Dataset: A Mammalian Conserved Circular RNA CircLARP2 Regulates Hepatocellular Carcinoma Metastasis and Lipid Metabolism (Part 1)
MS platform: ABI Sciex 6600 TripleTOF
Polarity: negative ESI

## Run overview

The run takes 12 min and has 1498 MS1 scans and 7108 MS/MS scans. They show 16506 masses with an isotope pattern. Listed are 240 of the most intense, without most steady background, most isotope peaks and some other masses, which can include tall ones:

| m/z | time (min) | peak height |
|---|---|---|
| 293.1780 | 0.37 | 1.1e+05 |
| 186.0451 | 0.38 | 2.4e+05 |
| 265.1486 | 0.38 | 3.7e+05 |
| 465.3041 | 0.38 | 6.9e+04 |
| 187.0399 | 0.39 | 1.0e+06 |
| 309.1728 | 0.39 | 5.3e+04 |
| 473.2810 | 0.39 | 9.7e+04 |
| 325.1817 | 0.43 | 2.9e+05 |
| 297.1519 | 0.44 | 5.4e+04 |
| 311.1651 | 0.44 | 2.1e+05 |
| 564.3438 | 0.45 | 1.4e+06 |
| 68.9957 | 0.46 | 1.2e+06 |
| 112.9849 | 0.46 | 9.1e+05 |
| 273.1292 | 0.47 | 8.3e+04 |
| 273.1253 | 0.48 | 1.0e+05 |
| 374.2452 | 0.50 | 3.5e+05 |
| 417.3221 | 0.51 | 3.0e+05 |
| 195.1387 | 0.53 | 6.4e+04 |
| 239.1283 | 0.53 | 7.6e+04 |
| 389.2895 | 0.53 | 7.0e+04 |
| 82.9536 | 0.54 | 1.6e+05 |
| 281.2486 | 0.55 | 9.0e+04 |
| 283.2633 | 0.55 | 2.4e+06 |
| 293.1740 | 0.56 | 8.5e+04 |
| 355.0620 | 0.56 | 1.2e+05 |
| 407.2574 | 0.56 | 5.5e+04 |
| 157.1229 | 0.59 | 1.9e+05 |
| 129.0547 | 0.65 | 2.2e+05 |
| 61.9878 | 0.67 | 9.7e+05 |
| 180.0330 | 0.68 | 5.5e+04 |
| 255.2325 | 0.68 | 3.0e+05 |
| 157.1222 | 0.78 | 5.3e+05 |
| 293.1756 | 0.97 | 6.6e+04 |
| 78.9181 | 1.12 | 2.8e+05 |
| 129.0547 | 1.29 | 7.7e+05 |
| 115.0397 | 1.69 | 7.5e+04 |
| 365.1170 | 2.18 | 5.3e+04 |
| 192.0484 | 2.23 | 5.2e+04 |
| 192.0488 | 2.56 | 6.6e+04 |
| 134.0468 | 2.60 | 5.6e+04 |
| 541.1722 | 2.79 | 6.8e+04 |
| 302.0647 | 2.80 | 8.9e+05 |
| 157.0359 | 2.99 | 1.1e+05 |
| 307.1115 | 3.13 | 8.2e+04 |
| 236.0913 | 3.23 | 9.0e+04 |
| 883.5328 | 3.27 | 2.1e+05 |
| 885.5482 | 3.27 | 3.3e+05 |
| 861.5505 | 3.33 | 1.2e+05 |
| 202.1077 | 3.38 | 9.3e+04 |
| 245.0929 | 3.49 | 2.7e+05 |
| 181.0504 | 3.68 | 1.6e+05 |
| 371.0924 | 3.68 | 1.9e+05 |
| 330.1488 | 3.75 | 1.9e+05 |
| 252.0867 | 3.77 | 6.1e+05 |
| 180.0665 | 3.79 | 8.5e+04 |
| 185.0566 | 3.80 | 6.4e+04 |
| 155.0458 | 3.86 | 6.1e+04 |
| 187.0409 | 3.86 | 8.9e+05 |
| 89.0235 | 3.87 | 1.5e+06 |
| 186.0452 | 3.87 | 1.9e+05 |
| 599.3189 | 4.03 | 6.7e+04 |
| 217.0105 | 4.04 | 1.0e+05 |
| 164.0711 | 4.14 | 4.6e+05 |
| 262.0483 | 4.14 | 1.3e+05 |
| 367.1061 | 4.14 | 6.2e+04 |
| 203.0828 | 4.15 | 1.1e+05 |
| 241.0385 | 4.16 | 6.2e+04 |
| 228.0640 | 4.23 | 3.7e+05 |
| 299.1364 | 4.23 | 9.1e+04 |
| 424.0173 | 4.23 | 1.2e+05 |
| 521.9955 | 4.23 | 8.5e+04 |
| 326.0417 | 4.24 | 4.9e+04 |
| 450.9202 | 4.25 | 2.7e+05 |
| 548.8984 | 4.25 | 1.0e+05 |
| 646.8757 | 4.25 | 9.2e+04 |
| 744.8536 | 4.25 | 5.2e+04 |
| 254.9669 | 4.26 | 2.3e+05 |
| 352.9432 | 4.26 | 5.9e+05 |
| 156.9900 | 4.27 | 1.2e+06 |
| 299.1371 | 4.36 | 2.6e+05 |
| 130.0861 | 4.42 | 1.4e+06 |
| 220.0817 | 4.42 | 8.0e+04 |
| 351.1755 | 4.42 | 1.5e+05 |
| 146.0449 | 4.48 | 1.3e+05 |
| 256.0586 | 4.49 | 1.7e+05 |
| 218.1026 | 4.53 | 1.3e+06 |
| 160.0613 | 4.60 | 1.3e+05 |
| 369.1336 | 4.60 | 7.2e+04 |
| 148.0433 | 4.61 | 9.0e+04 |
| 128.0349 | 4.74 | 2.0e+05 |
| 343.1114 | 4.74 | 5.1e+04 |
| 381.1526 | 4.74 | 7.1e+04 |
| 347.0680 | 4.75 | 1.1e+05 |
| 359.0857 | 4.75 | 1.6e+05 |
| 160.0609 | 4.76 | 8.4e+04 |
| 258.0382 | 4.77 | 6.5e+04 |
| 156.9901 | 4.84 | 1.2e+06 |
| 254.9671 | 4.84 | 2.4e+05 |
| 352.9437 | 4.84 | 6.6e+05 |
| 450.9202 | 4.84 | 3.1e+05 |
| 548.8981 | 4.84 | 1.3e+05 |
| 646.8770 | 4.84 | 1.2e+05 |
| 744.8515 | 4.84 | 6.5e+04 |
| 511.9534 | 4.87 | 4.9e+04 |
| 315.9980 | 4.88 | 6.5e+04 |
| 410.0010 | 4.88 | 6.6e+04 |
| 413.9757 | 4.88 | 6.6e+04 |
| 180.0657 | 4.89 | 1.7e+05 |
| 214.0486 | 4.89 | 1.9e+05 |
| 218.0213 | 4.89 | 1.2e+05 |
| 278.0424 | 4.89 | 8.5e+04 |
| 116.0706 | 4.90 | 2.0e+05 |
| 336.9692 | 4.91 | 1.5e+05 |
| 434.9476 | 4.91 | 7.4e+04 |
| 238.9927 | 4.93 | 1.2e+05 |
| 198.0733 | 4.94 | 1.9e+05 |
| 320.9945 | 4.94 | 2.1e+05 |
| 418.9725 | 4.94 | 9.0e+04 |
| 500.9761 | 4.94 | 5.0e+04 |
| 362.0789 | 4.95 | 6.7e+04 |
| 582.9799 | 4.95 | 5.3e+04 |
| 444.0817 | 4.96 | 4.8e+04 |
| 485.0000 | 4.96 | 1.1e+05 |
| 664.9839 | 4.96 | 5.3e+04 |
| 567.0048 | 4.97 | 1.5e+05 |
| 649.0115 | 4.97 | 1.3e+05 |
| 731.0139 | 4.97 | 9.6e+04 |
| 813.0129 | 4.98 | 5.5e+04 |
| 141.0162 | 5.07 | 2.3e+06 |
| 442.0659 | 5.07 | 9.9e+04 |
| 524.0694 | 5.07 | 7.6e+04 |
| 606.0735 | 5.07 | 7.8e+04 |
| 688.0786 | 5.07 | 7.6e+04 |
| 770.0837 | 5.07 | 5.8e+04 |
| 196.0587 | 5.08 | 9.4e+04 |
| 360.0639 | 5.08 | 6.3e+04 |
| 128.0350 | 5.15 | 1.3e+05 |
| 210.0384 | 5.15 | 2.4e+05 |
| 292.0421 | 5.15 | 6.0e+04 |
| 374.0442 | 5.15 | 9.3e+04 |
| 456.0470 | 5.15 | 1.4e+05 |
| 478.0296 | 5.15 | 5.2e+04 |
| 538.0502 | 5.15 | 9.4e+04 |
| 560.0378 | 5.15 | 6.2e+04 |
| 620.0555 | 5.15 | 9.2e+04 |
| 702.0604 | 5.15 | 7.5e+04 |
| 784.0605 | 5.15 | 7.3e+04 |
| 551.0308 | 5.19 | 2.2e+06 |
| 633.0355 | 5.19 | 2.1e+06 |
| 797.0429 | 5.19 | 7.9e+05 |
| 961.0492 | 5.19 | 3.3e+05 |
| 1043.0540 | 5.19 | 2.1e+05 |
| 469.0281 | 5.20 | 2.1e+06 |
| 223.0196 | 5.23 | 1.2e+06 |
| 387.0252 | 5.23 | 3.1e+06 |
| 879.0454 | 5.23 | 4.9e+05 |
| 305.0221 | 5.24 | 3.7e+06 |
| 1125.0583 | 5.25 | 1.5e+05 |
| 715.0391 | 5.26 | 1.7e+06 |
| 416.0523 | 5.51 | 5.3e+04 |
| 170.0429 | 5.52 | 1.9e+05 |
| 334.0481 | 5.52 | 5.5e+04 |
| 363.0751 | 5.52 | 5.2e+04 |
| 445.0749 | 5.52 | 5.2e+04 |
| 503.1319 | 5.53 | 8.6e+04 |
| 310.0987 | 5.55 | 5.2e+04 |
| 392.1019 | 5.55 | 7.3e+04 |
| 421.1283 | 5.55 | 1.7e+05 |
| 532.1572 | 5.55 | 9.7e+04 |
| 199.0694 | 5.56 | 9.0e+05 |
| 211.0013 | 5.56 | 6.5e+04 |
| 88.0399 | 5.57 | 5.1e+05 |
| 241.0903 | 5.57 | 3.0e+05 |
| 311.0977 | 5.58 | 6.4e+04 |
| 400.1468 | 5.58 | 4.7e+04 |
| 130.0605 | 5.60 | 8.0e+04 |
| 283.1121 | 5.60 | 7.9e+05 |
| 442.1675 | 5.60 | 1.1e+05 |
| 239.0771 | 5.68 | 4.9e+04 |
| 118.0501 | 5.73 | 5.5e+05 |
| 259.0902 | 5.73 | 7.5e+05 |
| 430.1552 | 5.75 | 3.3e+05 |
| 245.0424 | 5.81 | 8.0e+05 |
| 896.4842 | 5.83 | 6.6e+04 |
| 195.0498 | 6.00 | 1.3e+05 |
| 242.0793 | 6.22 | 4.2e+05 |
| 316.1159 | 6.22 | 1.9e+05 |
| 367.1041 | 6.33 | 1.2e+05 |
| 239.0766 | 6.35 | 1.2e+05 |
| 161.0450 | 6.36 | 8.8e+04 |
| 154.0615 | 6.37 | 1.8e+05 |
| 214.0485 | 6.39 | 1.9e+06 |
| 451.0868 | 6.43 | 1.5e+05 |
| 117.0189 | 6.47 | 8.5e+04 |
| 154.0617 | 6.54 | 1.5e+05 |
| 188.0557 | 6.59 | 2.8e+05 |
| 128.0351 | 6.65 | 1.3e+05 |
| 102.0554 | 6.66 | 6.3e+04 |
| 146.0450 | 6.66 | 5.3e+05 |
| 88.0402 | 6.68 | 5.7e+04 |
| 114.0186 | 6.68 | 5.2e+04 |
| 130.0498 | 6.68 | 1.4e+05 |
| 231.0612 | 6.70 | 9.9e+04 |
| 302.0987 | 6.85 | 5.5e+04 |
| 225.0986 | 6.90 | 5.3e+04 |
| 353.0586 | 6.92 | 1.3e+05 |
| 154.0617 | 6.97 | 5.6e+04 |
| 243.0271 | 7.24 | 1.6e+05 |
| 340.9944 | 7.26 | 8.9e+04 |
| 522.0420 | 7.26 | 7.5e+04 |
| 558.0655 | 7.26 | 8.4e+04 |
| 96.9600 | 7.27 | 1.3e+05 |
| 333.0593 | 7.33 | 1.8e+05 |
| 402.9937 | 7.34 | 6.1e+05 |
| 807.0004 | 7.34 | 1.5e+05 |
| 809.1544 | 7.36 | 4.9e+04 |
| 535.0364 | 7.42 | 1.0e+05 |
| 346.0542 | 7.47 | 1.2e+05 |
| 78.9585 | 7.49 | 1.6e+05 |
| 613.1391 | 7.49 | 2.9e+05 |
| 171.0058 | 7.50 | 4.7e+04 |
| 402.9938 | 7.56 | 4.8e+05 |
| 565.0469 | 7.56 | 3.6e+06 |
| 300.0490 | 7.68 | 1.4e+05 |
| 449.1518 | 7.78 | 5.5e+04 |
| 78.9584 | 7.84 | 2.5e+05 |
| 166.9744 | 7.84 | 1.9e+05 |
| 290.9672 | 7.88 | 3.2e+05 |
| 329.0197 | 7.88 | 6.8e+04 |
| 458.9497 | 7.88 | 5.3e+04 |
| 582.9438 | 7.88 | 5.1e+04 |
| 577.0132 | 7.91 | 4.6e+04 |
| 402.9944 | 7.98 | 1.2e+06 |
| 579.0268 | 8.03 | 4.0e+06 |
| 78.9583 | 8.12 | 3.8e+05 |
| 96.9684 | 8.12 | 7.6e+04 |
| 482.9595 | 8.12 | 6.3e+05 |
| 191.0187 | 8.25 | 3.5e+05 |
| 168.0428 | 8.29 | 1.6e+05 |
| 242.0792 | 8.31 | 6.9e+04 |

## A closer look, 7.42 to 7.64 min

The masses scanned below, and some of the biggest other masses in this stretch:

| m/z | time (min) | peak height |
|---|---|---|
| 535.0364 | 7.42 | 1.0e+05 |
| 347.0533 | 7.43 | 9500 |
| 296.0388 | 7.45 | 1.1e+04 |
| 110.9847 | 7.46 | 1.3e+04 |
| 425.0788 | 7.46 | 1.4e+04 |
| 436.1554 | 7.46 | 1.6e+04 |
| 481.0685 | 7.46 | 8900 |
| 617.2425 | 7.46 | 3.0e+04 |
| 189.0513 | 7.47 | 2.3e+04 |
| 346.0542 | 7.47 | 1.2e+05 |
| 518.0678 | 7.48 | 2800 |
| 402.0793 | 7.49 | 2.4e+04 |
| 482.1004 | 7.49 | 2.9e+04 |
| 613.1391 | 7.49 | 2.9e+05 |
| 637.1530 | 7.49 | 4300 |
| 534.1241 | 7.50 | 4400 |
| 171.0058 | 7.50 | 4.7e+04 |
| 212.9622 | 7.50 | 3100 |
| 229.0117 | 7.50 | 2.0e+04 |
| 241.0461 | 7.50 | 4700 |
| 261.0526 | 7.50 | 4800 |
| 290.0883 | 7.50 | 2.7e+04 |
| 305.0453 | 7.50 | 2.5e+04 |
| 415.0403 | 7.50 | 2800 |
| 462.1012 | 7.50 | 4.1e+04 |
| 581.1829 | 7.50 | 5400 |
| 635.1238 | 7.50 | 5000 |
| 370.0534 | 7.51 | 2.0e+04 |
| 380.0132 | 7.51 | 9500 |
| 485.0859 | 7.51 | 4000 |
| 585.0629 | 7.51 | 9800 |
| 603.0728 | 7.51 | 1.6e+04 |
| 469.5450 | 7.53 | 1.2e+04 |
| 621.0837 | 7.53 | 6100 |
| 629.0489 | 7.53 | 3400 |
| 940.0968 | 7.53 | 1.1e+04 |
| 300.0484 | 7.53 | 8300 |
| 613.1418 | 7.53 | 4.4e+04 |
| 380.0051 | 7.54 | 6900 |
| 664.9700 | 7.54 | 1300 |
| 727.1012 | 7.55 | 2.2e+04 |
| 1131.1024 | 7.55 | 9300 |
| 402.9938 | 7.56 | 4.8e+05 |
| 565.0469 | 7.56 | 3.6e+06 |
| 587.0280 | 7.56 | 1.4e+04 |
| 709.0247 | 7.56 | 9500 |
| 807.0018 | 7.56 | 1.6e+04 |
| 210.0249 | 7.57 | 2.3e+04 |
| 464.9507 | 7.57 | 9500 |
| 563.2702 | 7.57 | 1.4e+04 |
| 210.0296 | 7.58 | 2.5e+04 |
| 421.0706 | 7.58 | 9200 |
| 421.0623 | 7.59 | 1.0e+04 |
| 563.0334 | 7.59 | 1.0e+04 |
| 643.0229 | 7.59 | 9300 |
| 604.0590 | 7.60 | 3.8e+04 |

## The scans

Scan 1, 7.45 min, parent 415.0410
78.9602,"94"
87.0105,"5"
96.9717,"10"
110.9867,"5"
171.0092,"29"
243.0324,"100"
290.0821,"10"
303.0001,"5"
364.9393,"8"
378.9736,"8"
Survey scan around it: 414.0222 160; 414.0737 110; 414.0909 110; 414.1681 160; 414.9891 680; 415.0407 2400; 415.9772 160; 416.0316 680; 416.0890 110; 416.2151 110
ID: Formula candidates: C14H17N4O5P2S-, score 0.18. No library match.

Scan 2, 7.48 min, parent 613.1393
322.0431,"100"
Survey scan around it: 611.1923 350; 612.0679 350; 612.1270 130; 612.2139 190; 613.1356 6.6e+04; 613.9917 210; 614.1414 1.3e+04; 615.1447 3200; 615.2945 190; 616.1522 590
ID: Likely CMP-N-acetyl-beta-neuraminate, CC(=O)NC1C(O)CC(OP(=O)(O)OCC2OC(n3ccc(N)nc3=O)C(O)C2O)(C(=O)O)OC1C(O)C(O)CO (C20H31N4O16P, [M-H]-). Estimated probability 0.75. Class: Pyrimidine nucleotides.
Chance of each structure for C20H31N4O16P [M-H]-:
  CMP-N-acetyl-beta-neuraminate, CC(=O)NC1C(O)CC(OP(=O)(O)OCC2OC(n3ccc(N)nc3=O)C(O)C2O)(C(=O)O)OC1C(O)C(O)CO (75%)
  none of these (25%)

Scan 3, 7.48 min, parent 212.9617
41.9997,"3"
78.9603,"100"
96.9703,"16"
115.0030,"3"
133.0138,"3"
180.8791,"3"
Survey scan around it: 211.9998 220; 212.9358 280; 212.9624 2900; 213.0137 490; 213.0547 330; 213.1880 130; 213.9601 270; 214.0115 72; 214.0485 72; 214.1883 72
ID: Reads as inorganic or metal-containing ion. A better scan would help confirm this. Estimated probability 0.78.

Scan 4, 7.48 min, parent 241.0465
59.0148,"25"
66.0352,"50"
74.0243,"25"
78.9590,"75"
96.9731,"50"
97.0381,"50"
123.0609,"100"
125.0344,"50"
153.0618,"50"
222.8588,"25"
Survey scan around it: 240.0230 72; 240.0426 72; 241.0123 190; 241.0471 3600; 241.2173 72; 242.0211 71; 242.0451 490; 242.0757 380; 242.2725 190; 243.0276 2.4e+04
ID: Small ions: 74.0243 C2H4NO2-, 66.0352 C4H4N-, 59.0148 C2H3O2-. Commonly read as 74.0243 (glycinate), though other structures fit. Formula: undetermined. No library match.

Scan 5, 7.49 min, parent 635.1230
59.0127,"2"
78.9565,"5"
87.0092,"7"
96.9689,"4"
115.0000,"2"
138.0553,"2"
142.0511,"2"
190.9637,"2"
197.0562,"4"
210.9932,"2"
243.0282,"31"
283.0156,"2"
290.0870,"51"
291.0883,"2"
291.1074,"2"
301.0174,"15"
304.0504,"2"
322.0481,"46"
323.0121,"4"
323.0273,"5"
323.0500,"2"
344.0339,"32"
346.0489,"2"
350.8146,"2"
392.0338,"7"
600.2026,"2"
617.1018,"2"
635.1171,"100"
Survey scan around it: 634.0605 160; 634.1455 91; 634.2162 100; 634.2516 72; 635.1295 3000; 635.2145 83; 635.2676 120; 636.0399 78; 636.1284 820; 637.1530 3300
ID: Elutes with scan 2, and the two masses fit one molecule, C20H31N4O16P, as [M-H]- there and [M+Na-2H]- here. [M+Na-2H]- of C20H31N4O16P; best candidate, uncertain: CMP-N-acetyl-beta-neuraminate, CC(=O)NC1C(O)CC(OP(=O)(O)OCC2OC(n3ccc(N)nc3=O)C(O)C2O)(C(=O)O)OC1C(O)C(O)CO. Estimated probability 0.68. Class: Pyrimidine nucleotides. Another ion of the same compound would help confirm this.
Peak formulas, by exact mass:
  96.9689 H2O4P-
  635.1171 C20H29N4NaO16P- (precursor)

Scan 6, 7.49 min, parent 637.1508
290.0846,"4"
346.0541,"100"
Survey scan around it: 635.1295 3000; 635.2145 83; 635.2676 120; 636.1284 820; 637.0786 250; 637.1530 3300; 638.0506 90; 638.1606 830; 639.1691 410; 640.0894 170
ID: Ion C21H30N6O15P-, likely [M-H]- of C21H31N6O15P; structure open. Estimated probability 0.95.
Chance of each structure for C21H31N6O15P [M-H]-:
  CC(=O)NC1C(O)CC(OP(=O)(O)OCC2OC(n3cnc4c(N)ncnc43)C(O)C2O)(C(=O)O)OC1C(O)C(O)CO (in silico) (17%)
  none of these (83%)

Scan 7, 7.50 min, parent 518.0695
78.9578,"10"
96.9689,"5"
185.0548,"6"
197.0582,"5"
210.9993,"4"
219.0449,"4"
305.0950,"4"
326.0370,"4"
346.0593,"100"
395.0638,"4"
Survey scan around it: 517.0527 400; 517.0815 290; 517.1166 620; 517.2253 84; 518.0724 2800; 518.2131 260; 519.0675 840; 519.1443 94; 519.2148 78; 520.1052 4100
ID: Formula: undetermined. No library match.

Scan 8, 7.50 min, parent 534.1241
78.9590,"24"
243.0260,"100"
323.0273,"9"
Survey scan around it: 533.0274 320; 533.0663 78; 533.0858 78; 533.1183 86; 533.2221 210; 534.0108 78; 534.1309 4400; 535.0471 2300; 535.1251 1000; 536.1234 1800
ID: Ion C17H29NO16P-, likely [M-H]- of C17H30NO16P; structure open. Estimated probability 0.83.
Peak formulas, by exact mass:
  78.9590 O3P-
  243.0260 C6H12O8P-
  323.0273 C10H11O12-
Chance of each structure for C17H30NO16P [M-H]-:
  COC1OC(COP(=O)(O)OC2(C(=O)O)CC(O)C(NC(C)=O)C(C(O)C(O)CO)O2)C(O)C1O (48%)
  CC(=O)NC1C(O)CC(OP(=O)(O)OC2OC(C)C(O)C(O)C2O)(C(=O)O)OC1C(O)C(O)CO (in silico) (4%)
  none of these (48%)

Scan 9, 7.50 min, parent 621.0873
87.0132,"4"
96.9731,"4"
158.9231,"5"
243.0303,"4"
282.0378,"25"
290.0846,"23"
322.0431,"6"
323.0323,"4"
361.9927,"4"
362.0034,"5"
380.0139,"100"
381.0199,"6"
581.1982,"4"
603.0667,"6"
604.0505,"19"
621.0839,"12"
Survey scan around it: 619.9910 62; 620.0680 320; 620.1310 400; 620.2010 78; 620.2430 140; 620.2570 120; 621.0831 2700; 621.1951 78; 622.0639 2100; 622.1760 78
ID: Tentative composition C17H27N4O17P2-. Estimated probability 0.66.

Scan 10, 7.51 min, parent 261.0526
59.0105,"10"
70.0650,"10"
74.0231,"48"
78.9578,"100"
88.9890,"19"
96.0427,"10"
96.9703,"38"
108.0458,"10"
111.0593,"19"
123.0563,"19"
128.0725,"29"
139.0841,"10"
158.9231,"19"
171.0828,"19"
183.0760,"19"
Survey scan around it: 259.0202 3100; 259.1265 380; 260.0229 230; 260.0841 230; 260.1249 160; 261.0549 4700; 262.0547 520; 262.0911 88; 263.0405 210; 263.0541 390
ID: Reads as inorganic or metal-containing ion. A better scan would help confirm this. Estimated probability 0.78.

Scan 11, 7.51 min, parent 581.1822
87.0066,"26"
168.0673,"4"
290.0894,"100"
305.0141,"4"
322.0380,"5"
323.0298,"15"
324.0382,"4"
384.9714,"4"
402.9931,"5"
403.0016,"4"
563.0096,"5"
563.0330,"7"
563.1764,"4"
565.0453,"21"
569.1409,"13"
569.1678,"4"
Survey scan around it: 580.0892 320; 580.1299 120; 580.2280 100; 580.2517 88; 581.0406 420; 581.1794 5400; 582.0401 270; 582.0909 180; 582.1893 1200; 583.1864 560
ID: Tentative composition C22H33N2O16-. Another ion of the same compound would help confirm this. Estimated probability 0.71.
Peak formulas, by exact mass:
  290.0894 C11H16NO8-

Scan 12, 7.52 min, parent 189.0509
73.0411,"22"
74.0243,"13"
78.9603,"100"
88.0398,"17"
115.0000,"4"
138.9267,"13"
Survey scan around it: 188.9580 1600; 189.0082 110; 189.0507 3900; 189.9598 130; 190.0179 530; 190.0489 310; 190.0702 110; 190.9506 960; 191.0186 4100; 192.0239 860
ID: Composition C6H9N2O5-; not identified further. Some main peaks are unassigned, so the spectrum may be mixed.

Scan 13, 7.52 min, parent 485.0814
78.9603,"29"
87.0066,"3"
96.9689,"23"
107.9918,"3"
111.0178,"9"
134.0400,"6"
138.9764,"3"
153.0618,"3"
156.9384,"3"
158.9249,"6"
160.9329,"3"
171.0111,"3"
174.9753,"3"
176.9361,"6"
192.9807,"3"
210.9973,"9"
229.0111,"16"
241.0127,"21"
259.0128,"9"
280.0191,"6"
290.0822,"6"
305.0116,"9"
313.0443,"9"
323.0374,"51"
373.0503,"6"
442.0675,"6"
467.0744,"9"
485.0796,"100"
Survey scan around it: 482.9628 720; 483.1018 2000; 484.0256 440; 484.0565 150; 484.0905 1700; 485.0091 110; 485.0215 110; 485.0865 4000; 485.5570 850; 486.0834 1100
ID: Tentative composition C15H22N2O14P-. Estimated probability 0.58.
Peak formulas, by exact mass:
  78.9603 O3P-
  96.9689 H2O4P-
  313.0443 C8H14N2O9P-
  467.0744 C15H20N2O13P-
  485.0796 C15H22N2O14P- (precursor)
Chance of each structure for C15H23N2O14P [M-H]-:
  O=c1ccn(C2OC(COP(=O)(O)OC3OC(CO)C(O)C(O)C3O)C(O)C2O)c(=O)[nH]1 (25%)
  O=c1ccn(C2OC(COP(=O)(O)OCC3OC(O)C(O)C(O)C3O)C(O)C2O)c(=O)[nH]1 (9%)
  O=CC(O)C(O)C(O)C(CO)OP(=O)(O)OCC1OC(n2ccc(=O)[nH]c2=O)C(O)C1O (6%)
  O=CC(OP(=O)(O)OCC1OC(n2ccc(=O)[nH]c2=O)C(O)C1O)C(O)C(O)C(O)CO (6%)
  O=c1ccn(C2OC(COP(=O)(O)OC3C(O)C(O)C(O)C(O)C3O)C(O)C2O)c(=O)[nH]1 (6%)
  none of these (48%)

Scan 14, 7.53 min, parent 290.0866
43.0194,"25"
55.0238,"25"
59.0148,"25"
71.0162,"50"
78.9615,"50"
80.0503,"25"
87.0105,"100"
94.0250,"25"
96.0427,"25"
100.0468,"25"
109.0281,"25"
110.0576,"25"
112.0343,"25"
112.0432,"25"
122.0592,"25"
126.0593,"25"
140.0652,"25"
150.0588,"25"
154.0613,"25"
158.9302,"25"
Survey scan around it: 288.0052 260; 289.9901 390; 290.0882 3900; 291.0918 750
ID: Tentative composition C11H16NO8-. A better scan would help confirm this. Some main peaks are unassigned, so the spectrum may be mixed.

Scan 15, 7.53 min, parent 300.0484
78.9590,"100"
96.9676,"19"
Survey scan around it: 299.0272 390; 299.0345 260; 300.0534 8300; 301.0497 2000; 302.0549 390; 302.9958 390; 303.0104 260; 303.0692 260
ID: [M-H]- of C8H16NO9P; best candidate, uncertain: N-Acetyl-D-Glucosamine 6-Phosphate, CC(=O)NC1C(O)OC(COP(=O)(O)O)C(O)C1O. Estimated probability 0.61.
Peak formulas, by exact mass:
  78.9590 O3P-
Chance of each structure for C8H16NO9P [M-H]-:
  N-Acetyl-D-Glucosamine 6-Phosphate, CC(=O)NC1C(O)OC(COP(=O)(O)O)C(O)C1O (61%)
  CC(=O)NC(C=O)C(O)C(O)C(O)COP(=O)(O)O (7%)
  none of these (32%)

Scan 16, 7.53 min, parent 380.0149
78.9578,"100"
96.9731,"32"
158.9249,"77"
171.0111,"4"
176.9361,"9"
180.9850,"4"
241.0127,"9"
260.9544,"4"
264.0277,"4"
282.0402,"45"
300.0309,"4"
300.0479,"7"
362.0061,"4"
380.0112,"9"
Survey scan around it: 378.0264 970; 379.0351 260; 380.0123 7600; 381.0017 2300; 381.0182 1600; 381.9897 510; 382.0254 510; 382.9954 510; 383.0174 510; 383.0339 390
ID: Comes out with scan 9, which has this ion among its fragments, so it may be a piece broken off in the ion source. From this scan alone: Ion C8H16NO12P2-, likely [M-H]- of C8H17NO12P2; structure open. Estimated probability 0.96.
Peak formulas, by exact mass:
  78.9578 O3P-
  241.0127 C6H10O8P-
  282.0402 C8H13NO8P-
  300.0479 C8H15NO9P-
  380.0112 C8H16NO12P2- (precursor)
Chance of each structure for C8H17NO12P2 [M-H]-:
  CC(=O)NC1C(O)OC(COP(=O)(O)OP(=O)(O)O)C(O)C1O (in silico) (14%)
  CC(=O)NC1C(OP(=O)(O)OP(=O)(O)O)OC(CO)C(O)C1O (13%)
  N-acetyl-glucosamine 1,6-bisphosphate, CC(=O)NC1C(OP(=O)(O)O)OC(COP(=O)(O)O)C(O)C1O (4%)
  CC(=O)NC(C=O)C(OP(=O)(O)OP(=O)(O)O)C(O)C(O)CO (4%)
  none of these (65%)

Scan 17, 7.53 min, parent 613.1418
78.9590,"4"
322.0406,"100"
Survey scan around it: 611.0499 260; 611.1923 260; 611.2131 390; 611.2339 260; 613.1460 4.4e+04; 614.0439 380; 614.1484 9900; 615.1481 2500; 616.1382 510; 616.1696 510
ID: [M-H]- of C20H31N4O16P; best candidate, uncertain: CMP-N-acetyl-beta-neuraminate, CC(=O)NC1C(O)CC(OP(=O)(O)OCC2OC(n3ccc(N)nc3=O)C(O)C2O)(C(=O)O)OC1C(O)C(O)CO. Estimated probability 0.70. Class: Pyrimidine nucleotides. A better scan would help confirm this.
Chance of each structure for C20H31N4O16P [M-H]-:
  CMP-N-acetyl-beta-neuraminate, CC(=O)NC1C(O)CC(OP(=O)(O)OCC2OC(n3ccc(N)nc3=O)C(O)C2O)(C(=O)O)OC1C(O)C(O)CO (70%)
  none of these (30%)

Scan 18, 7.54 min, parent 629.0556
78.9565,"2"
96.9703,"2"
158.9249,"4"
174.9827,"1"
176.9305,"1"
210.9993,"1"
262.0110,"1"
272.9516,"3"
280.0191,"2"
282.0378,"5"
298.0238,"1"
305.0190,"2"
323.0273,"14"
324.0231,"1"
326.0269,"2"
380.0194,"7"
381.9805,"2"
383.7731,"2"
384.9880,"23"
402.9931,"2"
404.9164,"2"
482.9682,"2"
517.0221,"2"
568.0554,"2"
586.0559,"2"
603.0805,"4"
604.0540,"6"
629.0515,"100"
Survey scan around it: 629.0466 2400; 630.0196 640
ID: Ion C18H23N4O17P2-, likely [M-H]- of C18H24N4O17P2; structure open. Estimated probability 0.75.
Peak formulas, by exact mass:
  96.9703 H2O4P-
  629.0515 C18H23N4O17P2- (precursor)
Chance of each structure for C18H24N4O17P2 [M-H]-:
  O=c1ccn(C2OC(COP(=O)(O)OP(=O)(O)OCC3OC(n4ccc(=O)[nH]c4=O)C(O)C3O)C(O)C2O)c(=O)[nH]1 (38%)
  O=c1ccn(C2OC(COP(=O)(O)OC3C(COP(=O)(O)O)OC(n4ccc(=O)[nH]c4=O)C3O)C(O)C2O)c(=O)[nH]1 (5%)
  O=c1ccn(C2OC(COP(=O)(O)OP(=O)(O)C(O)C3OC(n4ccc(=O)[nH]c4=O)C(O)C3O)C(O)C2O)c(=O)[nH]1 (3%)
  O=c1ccn(C2OC(COP(=O)(O)OC3C(O)C(CO)OC3n3ccc(=O)[nH]c3=O)C(OP(=O)(O)O)C2O)c(=O)[nH]1 (3%)
  O=c1ccn(C2OC(COP(=O)(O)OC3C(O)C(CO)OC3n3ccc(=O)[nH]c3=O)C(O)C2OP(=O)(O)O)c(=O)[nH]1 (3%)
  none of these (48%)

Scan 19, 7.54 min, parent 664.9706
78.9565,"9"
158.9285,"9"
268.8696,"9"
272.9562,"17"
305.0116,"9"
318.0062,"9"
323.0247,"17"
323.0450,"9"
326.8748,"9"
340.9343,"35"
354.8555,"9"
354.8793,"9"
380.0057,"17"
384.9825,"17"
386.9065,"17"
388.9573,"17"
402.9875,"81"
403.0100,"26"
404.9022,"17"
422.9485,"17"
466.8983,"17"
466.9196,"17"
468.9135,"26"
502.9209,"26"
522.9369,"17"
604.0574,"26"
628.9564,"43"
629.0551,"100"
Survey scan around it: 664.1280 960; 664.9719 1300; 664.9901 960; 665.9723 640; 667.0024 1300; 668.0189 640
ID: Reads as inorganic or metal-containing ion. Estimated probability 0.65.

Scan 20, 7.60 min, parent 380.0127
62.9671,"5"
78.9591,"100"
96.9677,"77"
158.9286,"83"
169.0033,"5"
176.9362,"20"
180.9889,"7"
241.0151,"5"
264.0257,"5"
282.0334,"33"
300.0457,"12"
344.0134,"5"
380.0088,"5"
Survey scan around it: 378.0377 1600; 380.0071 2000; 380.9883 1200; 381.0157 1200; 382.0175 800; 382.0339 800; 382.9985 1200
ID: Losses from the precursor: HPO3 to 300.0457, H3PO4 to 282.0334. Formula: undetermined. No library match.

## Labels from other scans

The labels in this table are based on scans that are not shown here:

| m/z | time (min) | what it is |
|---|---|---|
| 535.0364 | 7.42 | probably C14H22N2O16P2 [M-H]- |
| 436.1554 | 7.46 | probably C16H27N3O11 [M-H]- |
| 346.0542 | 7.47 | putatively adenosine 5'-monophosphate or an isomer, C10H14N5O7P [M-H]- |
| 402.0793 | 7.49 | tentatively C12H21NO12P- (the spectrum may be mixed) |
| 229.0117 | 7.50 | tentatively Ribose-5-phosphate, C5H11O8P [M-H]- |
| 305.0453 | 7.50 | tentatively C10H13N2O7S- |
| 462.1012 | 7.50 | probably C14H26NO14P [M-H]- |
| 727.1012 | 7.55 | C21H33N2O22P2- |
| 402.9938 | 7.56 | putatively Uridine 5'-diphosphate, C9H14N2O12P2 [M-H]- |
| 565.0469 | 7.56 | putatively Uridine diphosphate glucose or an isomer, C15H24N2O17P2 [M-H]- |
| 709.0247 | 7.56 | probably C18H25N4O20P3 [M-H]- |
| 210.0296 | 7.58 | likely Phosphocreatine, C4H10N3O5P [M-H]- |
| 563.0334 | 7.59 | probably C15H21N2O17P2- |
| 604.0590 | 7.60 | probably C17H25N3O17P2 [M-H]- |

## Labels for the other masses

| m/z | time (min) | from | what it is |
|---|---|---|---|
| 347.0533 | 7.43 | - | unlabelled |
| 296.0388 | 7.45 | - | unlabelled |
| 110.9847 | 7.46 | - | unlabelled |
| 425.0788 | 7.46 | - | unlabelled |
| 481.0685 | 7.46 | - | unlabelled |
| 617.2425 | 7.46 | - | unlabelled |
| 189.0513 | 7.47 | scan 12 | probably C6H9N2O5- (the spectrum may be mixed) |
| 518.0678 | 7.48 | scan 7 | unlabelled |
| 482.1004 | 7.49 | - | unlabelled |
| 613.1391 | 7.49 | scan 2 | likely CMP-N-acetyl-beta-neuraminate, C20H31N4O16P [M-H]- |
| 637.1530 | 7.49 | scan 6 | probably C21H31N6O15P [M-H]- |
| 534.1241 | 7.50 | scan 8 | probably C17H30NO16P [M-H]- |
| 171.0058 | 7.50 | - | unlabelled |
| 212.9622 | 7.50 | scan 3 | probably an inorganic or metal-containing ion |
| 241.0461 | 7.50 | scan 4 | unlabelled |
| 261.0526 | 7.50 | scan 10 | probably an inorganic or metal-containing ion |
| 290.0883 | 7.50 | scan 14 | tentatively C11H16NO8- (the spectrum may be mixed) |
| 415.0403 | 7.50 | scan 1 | unlabelled |
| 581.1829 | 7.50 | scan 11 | tentatively C22H33N2O16- |
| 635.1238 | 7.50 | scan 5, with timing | probably [M+Na-2H]- of the molecule that gives 613.1391 (likely CMP-N-acetyl-beta-neuraminate) |
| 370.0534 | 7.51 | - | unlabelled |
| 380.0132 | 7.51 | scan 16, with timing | C8H16NO12P2-, probably an in-source fragment of the molecule that gives 621.0837 (tentatively C17H27N4O17P2-) |
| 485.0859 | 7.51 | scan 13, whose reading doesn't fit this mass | unlabelled |
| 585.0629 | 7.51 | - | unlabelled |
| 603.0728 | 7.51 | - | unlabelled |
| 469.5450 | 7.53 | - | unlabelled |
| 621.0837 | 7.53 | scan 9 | tentatively C17H27N4O17P2- |
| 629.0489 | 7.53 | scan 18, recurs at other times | probably C18H24N4O17P2 [M-H]- (perhaps background, or a peak's tail) |
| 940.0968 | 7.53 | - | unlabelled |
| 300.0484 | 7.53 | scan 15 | tentatively N-Acetyl-D-Glucosamine 6-Phosphate, C8H16NO9P [M-H]- |
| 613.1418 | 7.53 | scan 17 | tentatively CMP-N-acetyl-beta-neuraminate, C20H31N4O16P [M-H]- |
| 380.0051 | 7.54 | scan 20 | unlabelled |
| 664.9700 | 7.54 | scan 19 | probably an inorganic or metal-containing ion |
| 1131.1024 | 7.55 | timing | probably [2M-H]- of the molecule that gives 565.0469 (putatively Uridine diphosphate glucose or an isomer) |
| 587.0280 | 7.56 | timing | probably [M+Na-2H]- of the molecule that gives 565.0469 (putatively Uridine diphosphate glucose or an isomer) |
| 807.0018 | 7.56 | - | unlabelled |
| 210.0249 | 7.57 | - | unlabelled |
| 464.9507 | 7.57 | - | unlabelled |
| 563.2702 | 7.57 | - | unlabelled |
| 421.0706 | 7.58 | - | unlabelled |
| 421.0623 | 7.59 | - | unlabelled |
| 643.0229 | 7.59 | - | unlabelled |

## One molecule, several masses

- At 7.49 min, 2 masses probably come from one molecule, likely CMP-N-acetyl-beta-neuraminate (C20H31N4O16P): 613.1391 [M-H]- and 635.1238 [M+Na-2H]-.
- At 7.56 min, 3 masses probably come from one molecule, putatively Uridine diphosphate glucose or an isomer (C15H24N2O17P2): 565.0469 [M-H]-, 587.0280 [M+Na-2H]- and 1131.1024 [2M-H]-.